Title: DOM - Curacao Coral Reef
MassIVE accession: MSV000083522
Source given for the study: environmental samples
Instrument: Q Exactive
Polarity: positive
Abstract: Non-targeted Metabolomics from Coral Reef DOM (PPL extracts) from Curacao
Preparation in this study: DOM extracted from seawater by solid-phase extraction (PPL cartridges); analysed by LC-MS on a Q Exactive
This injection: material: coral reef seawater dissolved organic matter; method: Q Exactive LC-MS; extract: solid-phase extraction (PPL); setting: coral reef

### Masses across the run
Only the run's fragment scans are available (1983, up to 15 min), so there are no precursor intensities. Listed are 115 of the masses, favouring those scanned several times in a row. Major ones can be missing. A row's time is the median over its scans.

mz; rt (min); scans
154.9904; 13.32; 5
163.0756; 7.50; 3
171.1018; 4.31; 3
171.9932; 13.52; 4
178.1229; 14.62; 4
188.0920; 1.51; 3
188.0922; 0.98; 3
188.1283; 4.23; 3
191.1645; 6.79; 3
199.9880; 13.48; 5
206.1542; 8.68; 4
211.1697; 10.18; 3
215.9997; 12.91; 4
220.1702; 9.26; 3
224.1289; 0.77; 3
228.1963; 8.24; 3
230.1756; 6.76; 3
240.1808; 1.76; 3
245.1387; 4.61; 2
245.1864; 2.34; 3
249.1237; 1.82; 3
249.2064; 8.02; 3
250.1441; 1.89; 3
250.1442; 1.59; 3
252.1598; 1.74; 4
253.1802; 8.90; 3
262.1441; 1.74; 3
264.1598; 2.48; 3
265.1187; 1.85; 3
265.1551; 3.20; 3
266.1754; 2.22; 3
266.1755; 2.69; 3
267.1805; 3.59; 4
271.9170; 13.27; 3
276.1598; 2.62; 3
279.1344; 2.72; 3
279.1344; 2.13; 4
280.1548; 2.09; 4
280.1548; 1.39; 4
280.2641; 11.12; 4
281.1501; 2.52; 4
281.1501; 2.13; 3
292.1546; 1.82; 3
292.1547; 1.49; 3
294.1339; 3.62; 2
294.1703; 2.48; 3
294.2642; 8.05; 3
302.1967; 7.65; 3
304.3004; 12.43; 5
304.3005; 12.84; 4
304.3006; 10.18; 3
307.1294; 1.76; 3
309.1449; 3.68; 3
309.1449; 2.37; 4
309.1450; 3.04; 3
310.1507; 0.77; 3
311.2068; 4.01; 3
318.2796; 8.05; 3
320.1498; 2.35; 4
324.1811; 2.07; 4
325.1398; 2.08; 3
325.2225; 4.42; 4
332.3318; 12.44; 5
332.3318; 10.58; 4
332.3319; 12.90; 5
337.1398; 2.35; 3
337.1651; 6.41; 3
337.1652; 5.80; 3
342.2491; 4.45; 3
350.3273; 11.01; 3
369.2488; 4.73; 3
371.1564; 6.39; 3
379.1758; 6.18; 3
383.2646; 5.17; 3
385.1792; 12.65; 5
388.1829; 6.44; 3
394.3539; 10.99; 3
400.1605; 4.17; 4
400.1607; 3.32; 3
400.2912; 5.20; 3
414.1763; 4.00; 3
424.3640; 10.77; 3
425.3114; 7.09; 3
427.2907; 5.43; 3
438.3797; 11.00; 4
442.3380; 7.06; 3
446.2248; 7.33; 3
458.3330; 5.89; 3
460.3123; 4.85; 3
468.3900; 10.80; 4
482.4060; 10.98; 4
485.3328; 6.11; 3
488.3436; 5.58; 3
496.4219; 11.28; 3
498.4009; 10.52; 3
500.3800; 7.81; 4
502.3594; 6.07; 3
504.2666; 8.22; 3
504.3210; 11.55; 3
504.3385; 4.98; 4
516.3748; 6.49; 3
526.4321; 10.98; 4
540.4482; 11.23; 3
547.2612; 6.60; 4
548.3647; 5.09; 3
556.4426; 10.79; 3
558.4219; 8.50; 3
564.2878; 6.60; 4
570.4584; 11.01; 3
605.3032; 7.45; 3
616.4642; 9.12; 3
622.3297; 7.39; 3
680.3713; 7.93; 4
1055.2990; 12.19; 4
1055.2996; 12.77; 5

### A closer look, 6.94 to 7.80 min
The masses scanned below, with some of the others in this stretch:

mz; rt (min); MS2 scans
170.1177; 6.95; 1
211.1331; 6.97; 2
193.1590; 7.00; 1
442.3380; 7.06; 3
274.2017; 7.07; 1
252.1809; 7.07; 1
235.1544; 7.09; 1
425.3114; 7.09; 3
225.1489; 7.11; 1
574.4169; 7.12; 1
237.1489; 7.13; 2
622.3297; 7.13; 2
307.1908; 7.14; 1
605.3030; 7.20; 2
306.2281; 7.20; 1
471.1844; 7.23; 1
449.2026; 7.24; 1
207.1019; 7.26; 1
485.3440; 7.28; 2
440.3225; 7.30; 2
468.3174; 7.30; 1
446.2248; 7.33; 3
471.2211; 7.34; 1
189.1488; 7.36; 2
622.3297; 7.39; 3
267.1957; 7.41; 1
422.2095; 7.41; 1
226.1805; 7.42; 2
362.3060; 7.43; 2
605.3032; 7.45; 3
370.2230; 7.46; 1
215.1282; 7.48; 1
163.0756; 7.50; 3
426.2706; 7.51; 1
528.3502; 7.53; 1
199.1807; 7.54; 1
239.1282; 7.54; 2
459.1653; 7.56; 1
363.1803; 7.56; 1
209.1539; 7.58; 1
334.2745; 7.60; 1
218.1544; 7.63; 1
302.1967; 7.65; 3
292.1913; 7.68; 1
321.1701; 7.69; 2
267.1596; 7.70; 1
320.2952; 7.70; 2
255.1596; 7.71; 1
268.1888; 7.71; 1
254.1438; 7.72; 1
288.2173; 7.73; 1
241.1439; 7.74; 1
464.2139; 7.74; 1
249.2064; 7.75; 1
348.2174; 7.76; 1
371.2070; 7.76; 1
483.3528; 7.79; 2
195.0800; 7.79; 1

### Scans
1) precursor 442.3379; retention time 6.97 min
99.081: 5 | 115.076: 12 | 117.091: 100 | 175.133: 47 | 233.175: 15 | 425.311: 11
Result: [M+NH4]+ of C21H44O8, probably PPG (7), CC(O)COC(C)COC(C)COC(C)COC(C)COC(C)COC(C)CO. (p = 0.76).
Possible structures for C21H44O8 [M+NH4]+ (probability):
  0.76 PPG (7), CC(O)COC(C)COC(C)COC(C)COC(C)COC(C)COC(C)CO
  0.04 CC(O)COCC(C)OCC(C)OCC(C)OCC(C)OCC(C)OCC(C)O
  0.20 not listed
Annotated peaks:
  m/z 99.081 C6H11O+
  m/z 115.076 C6H11O2+
  m/z 117.091 C6H13O2+
  m/z 175.133 C9H19O3+
  m/z 233.175 C12H25O4+
  m/z 425.311 C21H45O8+ loss of NH3

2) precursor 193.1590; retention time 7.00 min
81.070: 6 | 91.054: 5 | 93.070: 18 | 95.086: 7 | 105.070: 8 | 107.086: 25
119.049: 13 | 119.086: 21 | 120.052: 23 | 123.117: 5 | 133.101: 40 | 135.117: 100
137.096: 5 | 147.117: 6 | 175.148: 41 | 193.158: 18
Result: C13H21O+; most likely C13H20O as [M+H]+. No structure assigned. (p = 0.78).
Possible structures for C13H20O [M+H]+ (probability):
  0.09 Ionone, CC(=O)C=CC1C(C)=CCCC1(C)C
  0.05 1-(3-methyl-6-prop-1-en-2-ylcyclohex-2-en-1-yl)propan-2-one, C=C(C)C1CCC(C)=CC1CC(C)=O
  0.04 pseudoionone, CC(=O)C=CC=C(C)CCC=C(C)C
  0.82 not listed
Annotated peaks:
  m/z 81.070 C6H9+ loss of C7H12O
  m/z 91.054 C7H7+ loss of C6H14O
  m/z 93.070 C7H9+ loss of C6H12O
  m/z 95.086 C7H11+ loss of C6H10O
  m/z 105.070 C8H9+ loss of C5H12O
  m/z 107.086 C8H11+ loss of C5H10O
  m/z 119.086 C9H11+ loss of C4H10O
  m/z 123.117 C9H15+ loss of C4H6O
  m/z 133.101 C10H13+ loss of C3H8O
  m/z 135.117 C10H15+ loss of C3H6O
  m/z 137.096 C9H13O+ loss of C4H8
  m/z 147.117 C11H15+ loss of C2H6O
  m/z 175.148 C13H19+ loss of H2O
  m/z 193.158 C13H21O+ (precursor)

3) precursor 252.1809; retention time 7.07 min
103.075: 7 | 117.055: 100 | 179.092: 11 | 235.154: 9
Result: Composition C11H26NO5+; not identified further. (p = 1.00).
Annotated peaks:
  m/z 103.075 C5H11O2+ loss of C6H15NO3
  m/z 117.055 C5H9O3+
  m/z 179.092 C7H15O5+ loss of C4H11N
  m/z 235.154 C11H23O5+ loss of NH3

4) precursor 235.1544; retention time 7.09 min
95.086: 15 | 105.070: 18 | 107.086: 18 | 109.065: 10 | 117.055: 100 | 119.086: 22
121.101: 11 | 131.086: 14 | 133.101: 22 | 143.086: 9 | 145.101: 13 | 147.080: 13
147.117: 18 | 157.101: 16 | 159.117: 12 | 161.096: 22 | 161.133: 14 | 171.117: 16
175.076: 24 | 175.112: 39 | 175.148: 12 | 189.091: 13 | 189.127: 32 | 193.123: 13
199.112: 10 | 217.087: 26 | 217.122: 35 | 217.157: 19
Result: C11H23O5+; most likely C11H22O5 as [M+H]+. No structure assigned.

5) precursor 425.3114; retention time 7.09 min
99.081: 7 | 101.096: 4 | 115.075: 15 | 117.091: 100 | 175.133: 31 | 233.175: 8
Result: Appears at about the same time as scan 1, and the two masses fit one molecule, C21H44O8, as [M+NH4]+ there and [M+H]+ here. So this ion is probably C21H45O8+.
Annotated peaks:
  m/z 99.081 C6H11O+
  m/z 101.096 C6H13O+
  m/z 115.075 C6H11O2+
  m/z 117.091 C6H13O2+
  m/z 175.133 C9H19O3+
  m/z 233.175 C12H25O4+ loss of C9H20O4

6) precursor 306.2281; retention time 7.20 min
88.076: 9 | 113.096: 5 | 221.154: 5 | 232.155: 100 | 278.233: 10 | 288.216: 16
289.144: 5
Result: C15H32NO5+; most likely C15H31NO5 as [M+H]+. No structure assigned. (p = 0.93). Class: Organooxygen compounds.
Possible structures for C15H31NO5 [M+H]+ (probability):
  0.16 CCCCOCC(O)CN(C=O)CC(O)COCCCC (in silico)
  0.84 not listed
Annotated peaks:
  m/z 88.076 C4H10NO+
  m/z 113.096 C7H13O+ loss of C8H19NO4
  m/z 221.154 C14H21O2+
  m/z 232.155 C11H22NO4+ loss of C4H10O
  m/z 278.233 C14H32NO4+ loss of CO

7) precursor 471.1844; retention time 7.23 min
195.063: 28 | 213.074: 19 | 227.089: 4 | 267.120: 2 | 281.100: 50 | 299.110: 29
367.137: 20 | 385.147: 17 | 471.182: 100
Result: [M+Na]+ of C20H32O11, probably CC(O)CC(=O)OC(C)CC(=O)OC(C)CC(=O)OC(C)CC(=O)OC(C)CC(=O)O. (p = 0.78). Class: Carboxylic acids and derivatives.
Possible structures for C20H32O11 [M+Na]+ (probability):
  0.78 CC(O)CC(=O)OC(C)CC(=O)OC(C)CC(=O)OC(C)CC(=O)OC(C)CC(=O)O
  0.22 not listed
Annotated peaks:
  m/z 195.063 C8H12NaO4+
  m/z 213.074 C8H14NaO5+
  m/z 227.089 C9H16NaO5+
  m/z 267.120 C12H20NaO5+
  m/z 281.100 C12H18NaO6+ loss of C8H14O5
  m/z 299.110 C12H20NaO7+ loss of C8H12O4
  m/z 367.137 C16H24NaO8+ loss of C4H8O3
  m/z 385.147 C16H26NaO9+ loss of C4H6O2
  m/z 471.182 C20H32NaO11+ (precursor)

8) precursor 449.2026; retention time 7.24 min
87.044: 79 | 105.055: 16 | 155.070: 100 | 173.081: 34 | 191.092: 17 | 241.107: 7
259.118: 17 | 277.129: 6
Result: Comes out with scan 7, and the two masses fit one molecule, C20H32O11, as [M+Na]+ there and [M+H]+ here. That would make the ion C20H33O11+.
Annotated peaks:
  m/z 87.044 C4H7O2+
  m/z 105.055 C4H9O3+
  m/z 155.070 C8H11O3+
  m/z 173.081 C8H13O4+
  m/z 191.092 C8H15O5+
  m/z 241.107 C12H17O5+
  m/z 259.118 C12H19O6+ loss of C8H14O5
  m/z 277.129 C12H21O7+ loss of C8H12O4

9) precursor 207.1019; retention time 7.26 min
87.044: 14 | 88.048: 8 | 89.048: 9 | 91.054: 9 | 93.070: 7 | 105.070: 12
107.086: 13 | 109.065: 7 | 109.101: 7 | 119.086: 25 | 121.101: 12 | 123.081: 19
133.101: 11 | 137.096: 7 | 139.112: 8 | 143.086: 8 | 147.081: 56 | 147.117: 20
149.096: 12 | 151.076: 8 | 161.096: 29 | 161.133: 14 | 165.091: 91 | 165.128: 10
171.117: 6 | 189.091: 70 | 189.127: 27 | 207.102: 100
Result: C12H15O3+; most likely C12H14O3 as [M+H]+. No structure assigned. (p = 0.94).
Annotated peaks:
  m/z 87.044 C4H7O2+ loss of C8H8O
  m/z 91.054 C7H7+ loss of C5H8O3
  m/z 93.070 C7H9+ loss of C5H6O3
  m/z 105.070 C8H9+ loss of C4H6O3
  m/z 107.086 C8H11+ loss of C4H4O3
  m/z 109.065 C7H9O+ loss of C5H6O2
  m/z 109.101 C8H13+ loss of C4H2O3
  m/z 119.086 C9H11+ loss of C3H4O3
  m/z 121.101 C9H13+ loss of C3H2O3
  m/z 123.081 C8H11O+ loss of C4H4O2
  m/z 133.101 C10H13+ loss of C2H2O3
  m/z 137.096 C9H13O+ loss of C3H2O2
  m/z 143.086 C11H11+ loss of CH2O2 + H2O
  m/z 147.081 C10H11O+ loss of C2H4O2
  m/z 149.096 C10H13O+ loss of C2H2O2
  m/z 151.076 C9H11O2+ loss of C3H4O
  m/z 161.096 C11H13O+ loss of CH2O2
  m/z 165.091 C10H13O2+ loss of C2H2O
  m/z 189.091 C12H13O2+ loss of H2O
  m/z 207.102 C12H15O3+ (precursor)

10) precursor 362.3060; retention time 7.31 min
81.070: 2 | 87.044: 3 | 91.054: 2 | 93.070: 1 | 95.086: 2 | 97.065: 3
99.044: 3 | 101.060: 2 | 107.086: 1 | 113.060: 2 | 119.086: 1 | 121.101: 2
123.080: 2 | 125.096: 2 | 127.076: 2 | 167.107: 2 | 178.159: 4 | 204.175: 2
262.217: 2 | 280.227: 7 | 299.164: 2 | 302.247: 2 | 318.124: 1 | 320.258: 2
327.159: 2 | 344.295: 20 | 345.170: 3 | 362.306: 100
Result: Composition C23H40NO2+; not identified further. (p = 0.98).
Annotated peaks:
  m/z 81.070 C6H9+
  m/z 87.044 C4H7O2+
  m/z 91.054 C7H7+
  m/z 93.070 C7H9+
  m/z 95.086 C7H11+
  m/z 97.065 C6H9O+
  m/z 99.044 C5H7O2+
  m/z 101.060 C5H9O2+
  m/z 107.086 C8H11+
  m/z 113.060 C6H9O2+
  m/z 119.086 C9H11+
  m/z 121.101 C9H13+
  m/z 123.080 C8H11O+
  m/z 125.096 C8H13O+
  m/z 127.076 C7H11O2+
  m/z 167.107 C10H15O2+ loss of C13H25N
  m/z 178.159 C12H20N+ loss of C11H20O2
  m/z 204.175 C14H22N+ loss of C9H18O2
  m/z 262.217 C17H28NO+ loss of C6H12O
  m/z 280.227 C17H30NO2+ loss of C6H10
  m/z 320.258 C20H34NO2+ loss of C3H6
  m/z 344.295 C23H38NO+ loss of H2O
  m/z 362.306 C23H40NO2+ (precursor)

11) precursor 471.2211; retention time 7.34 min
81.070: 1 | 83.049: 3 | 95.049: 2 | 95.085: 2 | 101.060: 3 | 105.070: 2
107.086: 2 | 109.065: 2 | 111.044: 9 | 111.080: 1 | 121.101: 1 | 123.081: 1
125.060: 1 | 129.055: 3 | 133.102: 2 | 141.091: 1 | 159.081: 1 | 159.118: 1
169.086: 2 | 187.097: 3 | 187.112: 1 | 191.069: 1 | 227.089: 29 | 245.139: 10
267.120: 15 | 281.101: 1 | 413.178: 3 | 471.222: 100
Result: C21H36NaO10+; most likely C21H36O10 as [M+Na]+. No structure assigned. (p = 0.94).
Annotated peaks:
  m/z 81.070 C6H9+
  m/z 83.049 C5H7O+
  m/z 95.049 C6H7O+
  m/z 95.085 C7H11+
  m/z 101.060 C5H9O2+
  m/z 105.070 C8H9+
  m/z 107.086 C8H11+
  m/z 109.065 C7H9O+
  m/z 111.044 C6H7O2+
  m/z 111.080 C7H11O+
  m/z 121.101 C9H13+
  m/z 123.081 C8H11O+
  m/z 125.060 C7H9O2+
  m/z 129.055 C6H9O3+
  m/z 133.102 C10H13+
  m/z 141.091 C8H13O2+
  m/z 159.081 C11H11O+
  m/z 159.118 C12H15+
  m/z 169.086 C9H13O3+
  m/z 187.097 C9H15O4+
  m/z 187.112 C13H15O+
  m/z 191.069 C9H12NaO3+
  m/z 227.089 C9H16NaO5+
  m/z 245.139 C12H21O5+
  m/z 267.120 C12H20NaO5+
  m/z 413.178 C18H30NaO9+ loss of C3H6O
  m/z 471.222 C21H36NaO10+ (precursor)

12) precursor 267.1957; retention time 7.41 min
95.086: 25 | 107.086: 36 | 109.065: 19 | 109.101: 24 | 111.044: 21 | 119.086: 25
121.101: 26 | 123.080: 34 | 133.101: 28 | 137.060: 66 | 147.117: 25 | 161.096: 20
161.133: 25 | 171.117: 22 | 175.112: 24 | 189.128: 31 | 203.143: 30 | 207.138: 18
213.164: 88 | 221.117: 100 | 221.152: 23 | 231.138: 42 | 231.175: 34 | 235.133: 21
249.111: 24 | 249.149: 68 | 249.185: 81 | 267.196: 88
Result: C16H27O3+; most likely C16H26O3 as [M+H]+. No structure assigned. (p = 0.87).
Annotated peaks:
  m/z 95.086 C7H11+ loss of C9H16O3
  m/z 107.086 C8H11+ loss of C8H16O3
  m/z 109.065 C7H9O+ loss of C9H18O2
  m/z 109.101 C8H13+ loss of C8H14O3
  m/z 111.044 C6H7O2+ loss of C10H20O
  m/z 119.086 C9H11+ loss of C7H16O3
  m/z 121.101 C9H13+ loss of C7H14O3
  m/z 123.080 C8H11O+ loss of C8H16O2
  m/z 133.101 C10H13+ loss of C6H14O3
  m/z 137.060 C8H9O2+ loss of C8H18O
  m/z 147.117 C11H15+ loss of C5H12O3
  m/z 161.133 C12H17+ loss of C4H10O3
  m/z 171.117 C13H15+
  m/z 189.128 C13H17O+
  m/z 203.143 C14H19O+
  m/z 207.138 C13H19O2+ loss of C3H8O
  m/z 213.164 C16H21+ loss of 3 H2O
  m/z 231.175 C16H23O+ loss of 2 H2O
  m/z 249.185 C16H25O2+ loss of H2O
  m/z 267.196 C16H27O3+ (precursor)

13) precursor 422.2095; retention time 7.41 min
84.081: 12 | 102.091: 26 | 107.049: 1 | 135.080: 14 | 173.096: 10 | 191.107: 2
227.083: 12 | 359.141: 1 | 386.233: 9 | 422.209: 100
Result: C23H33ClNO4+; most likely C23H32ClNO4 as [M+H]+. No structure assigned. (p = 0.99).
Possible structures for C23H32ClNO4 [M+H]+ (probability):
  0.12 CN(C)CC(O)COc1ccc(C(C)(C)c2ccc(OCC(O)CCl)cc2)cc1 (in silico)
  0.07 CCNCC(O)COc1ccc(C(C)(C)c2ccc(OCC(O)CCl)cc2)cc1 (in silico)
  0.81 not listed
Annotated peaks:
  m/z 84.081 C5H10N+
  m/z 102.091 C5H12NO+
  m/z 107.049 C7H7O+
  m/z 135.080 C9H11O+
  m/z 173.096 C12H13O+
  m/z 191.107 C12H15O2+
  m/z 227.083 C12H16ClO2+ loss of C11H17NO2
  m/z 359.141 C21H24ClO3+
  m/z 386.233 C23H32NO4+ loss of HCl
  m/z 422.209 C23H33ClNO4+ (precursor)

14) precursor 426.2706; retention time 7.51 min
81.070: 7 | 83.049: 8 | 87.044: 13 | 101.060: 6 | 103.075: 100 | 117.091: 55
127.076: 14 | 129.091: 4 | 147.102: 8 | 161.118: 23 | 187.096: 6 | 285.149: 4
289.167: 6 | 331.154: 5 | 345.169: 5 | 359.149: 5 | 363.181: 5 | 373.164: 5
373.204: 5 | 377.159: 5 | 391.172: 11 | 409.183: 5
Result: C19H40NO9+; most likely C19H36O9 as [M+NH4]+. No structure assigned. (p = 0.93).
Annotated peaks:
  m/z 81.070 C6H9+
  m/z 83.049 C5H7O+
  m/z 87.044 C4H7O2+
  m/z 101.060 C5H9O2+
  m/z 103.075 C5H11O2+
  m/z 117.091 C6H13O2+
  m/z 127.076 C7H11O2+
  m/z 129.091 C7H13O2+
  m/z 147.102 C7H15O3+
  m/z 161.118 C8H17O3+
  m/z 187.096 C9H15O4+

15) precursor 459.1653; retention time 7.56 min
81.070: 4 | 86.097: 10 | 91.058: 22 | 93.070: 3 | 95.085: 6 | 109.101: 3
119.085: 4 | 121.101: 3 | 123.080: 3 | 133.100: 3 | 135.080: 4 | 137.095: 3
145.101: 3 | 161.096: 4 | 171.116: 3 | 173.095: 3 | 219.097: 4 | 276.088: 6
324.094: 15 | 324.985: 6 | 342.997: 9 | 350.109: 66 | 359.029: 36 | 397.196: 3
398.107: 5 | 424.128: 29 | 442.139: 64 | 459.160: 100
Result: Losses from the precursor: NH3 to 442.139, H2O + NH3 to 424.128. By mass alone: 119.085 C9H11+, 109.101 C8H13+, 95.085 C7H11+, 86.097 C5H12N+, 81.070 C6H9+. No confident formula. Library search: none.

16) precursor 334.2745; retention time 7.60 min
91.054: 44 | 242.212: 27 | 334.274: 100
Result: C21H36NO2+; most likely C21H36NO2 as [M]+. No structure assigned. (p = 0.92). Class: Benzene and substituted derivatives.
Possible structures for C21H36NO2 [M]+ (probability):
  0.19 C[N+](C)(CCCCCCCCCCCC(=O)O)Cc1ccccc1 (in silico)
  0.05 benzyl-(2-decoxy-2-oxoethyl)-dimethylazanium, CCCCCCCCCCOC(=O)C[N+](C)(C)Cc1ccccc1
  0.76 not listed
Annotated peaks:
  m/z 91.054 C7H7+
  m/z 242.212 C14H28NO2+ loss of C7H8
  m/z 334.274 C21H36NO2+ (precursor)

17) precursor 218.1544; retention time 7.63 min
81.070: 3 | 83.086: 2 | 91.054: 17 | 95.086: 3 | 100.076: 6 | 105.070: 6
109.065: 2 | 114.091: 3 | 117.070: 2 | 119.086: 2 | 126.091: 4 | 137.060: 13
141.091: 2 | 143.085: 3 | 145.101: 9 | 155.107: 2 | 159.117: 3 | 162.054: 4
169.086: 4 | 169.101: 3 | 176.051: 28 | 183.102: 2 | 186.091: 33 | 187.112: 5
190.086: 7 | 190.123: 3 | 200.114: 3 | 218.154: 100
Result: Best ion formula, uncertain: C14H20NO+. The call may need more than this one scan.

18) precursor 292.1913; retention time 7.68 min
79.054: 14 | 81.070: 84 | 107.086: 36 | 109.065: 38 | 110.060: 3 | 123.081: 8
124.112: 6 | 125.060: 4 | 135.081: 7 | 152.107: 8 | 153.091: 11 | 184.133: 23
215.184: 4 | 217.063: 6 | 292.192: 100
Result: Best ion formula, uncertain: C17H26NO3+. (p = 0.79).
Annotated peaks:
  m/z 79.054 C6H7+
  m/z 81.070 C6H9+
  m/z 107.086 C8H11+ loss of C9H15NO3
  m/z 109.065 C7H9O+ loss of C10H17NO2
  m/z 110.060 C6H8NO+ loss of C11H18O2
  m/z 123.081 C8H11O+ loss of C9H15NO2
  m/z 124.112 C8H14N+ loss of C9H12O3
  m/z 125.060 C7H9O2+ loss of C10H17NO
  m/z 135.081 C9H11O+ loss of C8H15NO2
  m/z 152.107 C9H14NO+ loss of C8H12O2
  m/z 153.091 C9H13O2+ loss of C8H13NO
  m/z 184.133 C10H18NO2+ loss of C7H8O
  m/z 292.192 C17H26NO3+ (precursor)

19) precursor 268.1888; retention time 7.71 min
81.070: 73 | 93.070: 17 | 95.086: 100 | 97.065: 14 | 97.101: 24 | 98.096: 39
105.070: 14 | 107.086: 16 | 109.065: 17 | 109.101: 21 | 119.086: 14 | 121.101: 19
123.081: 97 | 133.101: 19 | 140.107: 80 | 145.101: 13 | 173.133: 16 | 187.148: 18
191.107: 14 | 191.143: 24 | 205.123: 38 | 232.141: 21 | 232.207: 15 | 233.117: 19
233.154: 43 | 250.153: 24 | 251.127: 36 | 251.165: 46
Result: By mass alone: 140.107 C8H14NO+, 123.081 C8H11O+, 109.101 C8H13+, 107.086 C8H11+, 98.096 C6H12N+, 97.101 C7H13+, 97.065 C6H9O+. Ranked ion formulas (unconfirmed): C13H27NNaO3+, score 0.10. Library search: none.

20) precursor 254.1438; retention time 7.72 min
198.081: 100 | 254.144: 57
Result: C11H19N5S, seen as [M+H]+. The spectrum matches Irgarol, CSc1nc(NC2CC2)nc(NC(C)(C)C)n1 (MSI level 2).
Annotated peaks:
  m/z 198.081 C7H12N5S+ (piece *Nc1nc(NC2CC2)nc(SC)n1)
  m/z 254.144 C11H20N5S+ (precursor)

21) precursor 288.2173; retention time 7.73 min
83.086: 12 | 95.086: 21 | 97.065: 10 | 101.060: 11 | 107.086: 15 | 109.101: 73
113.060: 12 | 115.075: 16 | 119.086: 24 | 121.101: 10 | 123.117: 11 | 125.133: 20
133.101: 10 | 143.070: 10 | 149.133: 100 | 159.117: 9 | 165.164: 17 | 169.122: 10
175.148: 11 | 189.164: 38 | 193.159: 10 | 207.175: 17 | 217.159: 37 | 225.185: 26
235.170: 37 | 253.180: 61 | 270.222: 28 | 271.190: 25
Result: Composition C15H30NO4+; not identified further. (p = 1.00).
Annotated peaks:
  m/z 83.086 C6H11+
  m/z 95.086 C7H11+ loss of C8H19NO4
  m/z 97.065 C6H9O+ loss of C9H21NO3
  m/z 101.060 C5H9O2+ loss of C10H21NO2
  m/z 107.086 C8H11+
  m/z 109.101 C8H13+ loss of C7H17NO4
  m/z 113.060 C6H9O2+ loss of C9H21NO2
  m/z 115.075 C6H11O2+ loss of C9H19NO2
  m/z 119.086 C9H11+
  m/z 121.101 C9H13+
  m/z 123.117 C9H15+ loss of C6H15NO4
  m/z 125.133 C9H17+ loss of C6H13NO4
  m/z 133.101 C10H13+
  m/z 143.070 C7H11O3+ loss of C8H19NO
  m/z 149.133 C11H17+
  m/z 159.117 C12H15+
  m/z 165.164 C12H21+ loss of C3H9NO4
  m/z 169.122 C10H17O2+ loss of C5H13NO2
  m/z 175.148 C13H19+
  m/z 189.164 C14H21+
  m/z 193.159 C13H21O+
  m/z 207.175 C14H23O+
  m/z 217.159 C15H21O+
  m/z 225.185 C14H25O2+ loss of CH5NO2
  m/z 235.170 C15H23O2+ loss of 2 H2O + NH3
  m/z 253.180 C15H25O3+ loss of H2O + NH3
  m/z 271.190 C15H27O4+ loss of NH3

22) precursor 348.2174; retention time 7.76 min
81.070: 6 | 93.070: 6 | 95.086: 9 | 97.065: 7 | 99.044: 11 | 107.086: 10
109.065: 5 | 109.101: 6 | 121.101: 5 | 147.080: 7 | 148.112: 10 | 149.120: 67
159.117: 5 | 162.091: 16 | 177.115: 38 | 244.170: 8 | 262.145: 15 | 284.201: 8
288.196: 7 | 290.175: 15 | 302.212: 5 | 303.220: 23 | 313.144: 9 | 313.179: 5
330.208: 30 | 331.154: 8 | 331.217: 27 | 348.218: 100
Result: Composition C20H30NO4+; not identified further. (p = 1.00).
Annotated peaks:
  m/z 81.070 C6H9+
  m/z 93.070 C7H9+
  m/z 95.086 C7H11+
  m/z 97.065 C6H9O+
  m/z 99.044 C5H7O2+
  m/z 107.086 C8H11+
  m/z 109.065 C7H9O+
  m/z 109.101 C8H13+
  m/z 121.101 C9H13+
  m/z 147.080 C10H11O+
  m/z 148.112 C10H14N+
  m/z 149.120 C10H15N+•
  m/z 159.117 C12H15+ loss of C8H15NO4
  m/z 162.091 C10H12NO+ loss of C10H18O3
  m/z 244.170 C16H22NO+ loss of C4H8O3
  m/z 262.145 C15H20NO3+ loss of C5H10O
  m/z 284.201 C19H26NO+ loss of CH2O2 + H2O
  m/z 288.196 C18H26NO2+ loss of C2H4O2
  m/z 290.175 C17H24NO3+ loss of C3H6O
  m/z 302.212 C19H28NO2+ loss of CH2O2
  m/z 303.220 C19H29NO2+•
  m/z 348.218 C20H30NO4+ (precursor)

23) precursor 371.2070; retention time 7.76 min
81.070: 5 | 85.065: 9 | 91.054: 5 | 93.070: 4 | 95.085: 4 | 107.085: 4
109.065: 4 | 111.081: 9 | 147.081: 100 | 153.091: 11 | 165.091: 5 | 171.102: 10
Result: C19H31O7+; most likely C19H30O7 as [M+H]+. No structure assigned. (p = 0.97).
Annotated peaks:
  m/z 81.070 C6H9+
  m/z 85.065 C5H9O+
  m/z 91.054 C7H7+
  m/z 93.070 C7H9+
  m/z 95.085 C7H11+
  m/z 107.085 C8H11+
  m/z 109.065 C7H9O+
  m/z 111.081 C7H11O+
  m/z 147.081 C10H11O+
  m/z 153.091 C9H13O2+
  m/z 165.091 C10H13O2+
  m/z 171.102 C9H15O3+

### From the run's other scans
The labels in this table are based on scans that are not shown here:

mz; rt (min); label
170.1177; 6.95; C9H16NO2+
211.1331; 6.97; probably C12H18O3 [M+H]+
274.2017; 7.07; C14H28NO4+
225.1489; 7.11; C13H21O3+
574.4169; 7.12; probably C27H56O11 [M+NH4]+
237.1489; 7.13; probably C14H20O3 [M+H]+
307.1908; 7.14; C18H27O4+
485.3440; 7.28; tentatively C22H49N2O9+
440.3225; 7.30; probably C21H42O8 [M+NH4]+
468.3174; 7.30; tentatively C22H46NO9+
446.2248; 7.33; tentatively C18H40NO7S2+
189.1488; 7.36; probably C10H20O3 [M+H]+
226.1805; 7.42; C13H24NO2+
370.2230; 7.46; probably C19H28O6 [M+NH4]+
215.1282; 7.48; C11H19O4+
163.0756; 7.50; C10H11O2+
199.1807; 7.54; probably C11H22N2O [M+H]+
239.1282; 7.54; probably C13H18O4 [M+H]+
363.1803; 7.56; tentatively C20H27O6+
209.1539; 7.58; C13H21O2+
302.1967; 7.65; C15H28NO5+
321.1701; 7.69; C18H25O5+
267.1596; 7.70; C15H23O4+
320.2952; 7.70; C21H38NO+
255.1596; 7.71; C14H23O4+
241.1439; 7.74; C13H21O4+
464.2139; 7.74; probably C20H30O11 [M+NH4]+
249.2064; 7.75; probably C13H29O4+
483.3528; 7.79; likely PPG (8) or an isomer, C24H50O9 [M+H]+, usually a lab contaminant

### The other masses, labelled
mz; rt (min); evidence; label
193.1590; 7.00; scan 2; probably C13H20O [M+H]+
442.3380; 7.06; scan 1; likely PPG (7), C21H44O8 [M+NH4]+, usually a lab contaminant
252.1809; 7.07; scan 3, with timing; probably [M+NH4]+ of the molecule that gives 235.1544 (C11H22O5)
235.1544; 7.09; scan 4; probably C11H22O5 [M+H]+
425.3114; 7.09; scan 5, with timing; probably [M+H]+ of the molecule that gives 442.3380 (likely PPG (7)), usually a lab contaminant
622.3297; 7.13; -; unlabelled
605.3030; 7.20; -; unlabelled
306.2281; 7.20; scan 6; probably C15H31NO5 [M+H]+
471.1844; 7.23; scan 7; likely CC(O)CC(=O)OC(C)CC(=O)OC(C)CC(=O)OC(C)CC(=O)OC(C)CC(=O)O, C20H32O11 [M+Na]+
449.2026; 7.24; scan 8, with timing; probably [M+H]+ of the molecule that gives 471.1844 (C20H32O11)
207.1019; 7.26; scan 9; probably C12H14O3 [M+H]+
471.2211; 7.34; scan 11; probably C21H36O10 [M+Na]+
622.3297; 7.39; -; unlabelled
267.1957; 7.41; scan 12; probably C16H26O3 [M+H]+
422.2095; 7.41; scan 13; probably C23H32ClNO4 [M+H]+
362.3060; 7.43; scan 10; C23H40NO2+
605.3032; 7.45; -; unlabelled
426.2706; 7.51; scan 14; probably C19H36O9 [M+NH4]+
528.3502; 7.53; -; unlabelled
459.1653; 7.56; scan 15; unlabelled
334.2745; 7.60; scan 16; probably C21H36NO2 [M]+
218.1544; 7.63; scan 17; tentatively C14H20NO+
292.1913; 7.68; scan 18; tentatively C17H26NO3+
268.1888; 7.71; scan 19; unlabelled
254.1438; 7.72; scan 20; putatively Irgarol, C11H19N5S [M+H]+
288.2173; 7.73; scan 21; C15H30NO4+
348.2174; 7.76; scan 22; C20H30NO4+
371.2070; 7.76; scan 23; probably C19H30O7 [M+H]+
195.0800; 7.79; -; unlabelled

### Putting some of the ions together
- At 7.06 min, 2 masses probably come from one molecule, likely PPG (7) (C21H44O8), usually a lab contaminant: 442.3380 [M+NH4]+ and 425.3114 [M+H]+.
- At 7.09 min, 2 masses probably come from one molecule, C11H22O5: 235.1544 [M+H]+ and 252.1809 [M+NH4]+.
- At 7.23 min, 2 masses probably come from one molecule, likely CC(O)CC(=O)OC(C)CC(=O)OC(C)CC(=O)OC(C)CC(=O)OC(C)CC(=O)O (C20H32O11): 471.1844 [M+Na]+ and 449.2026 [M+H]+.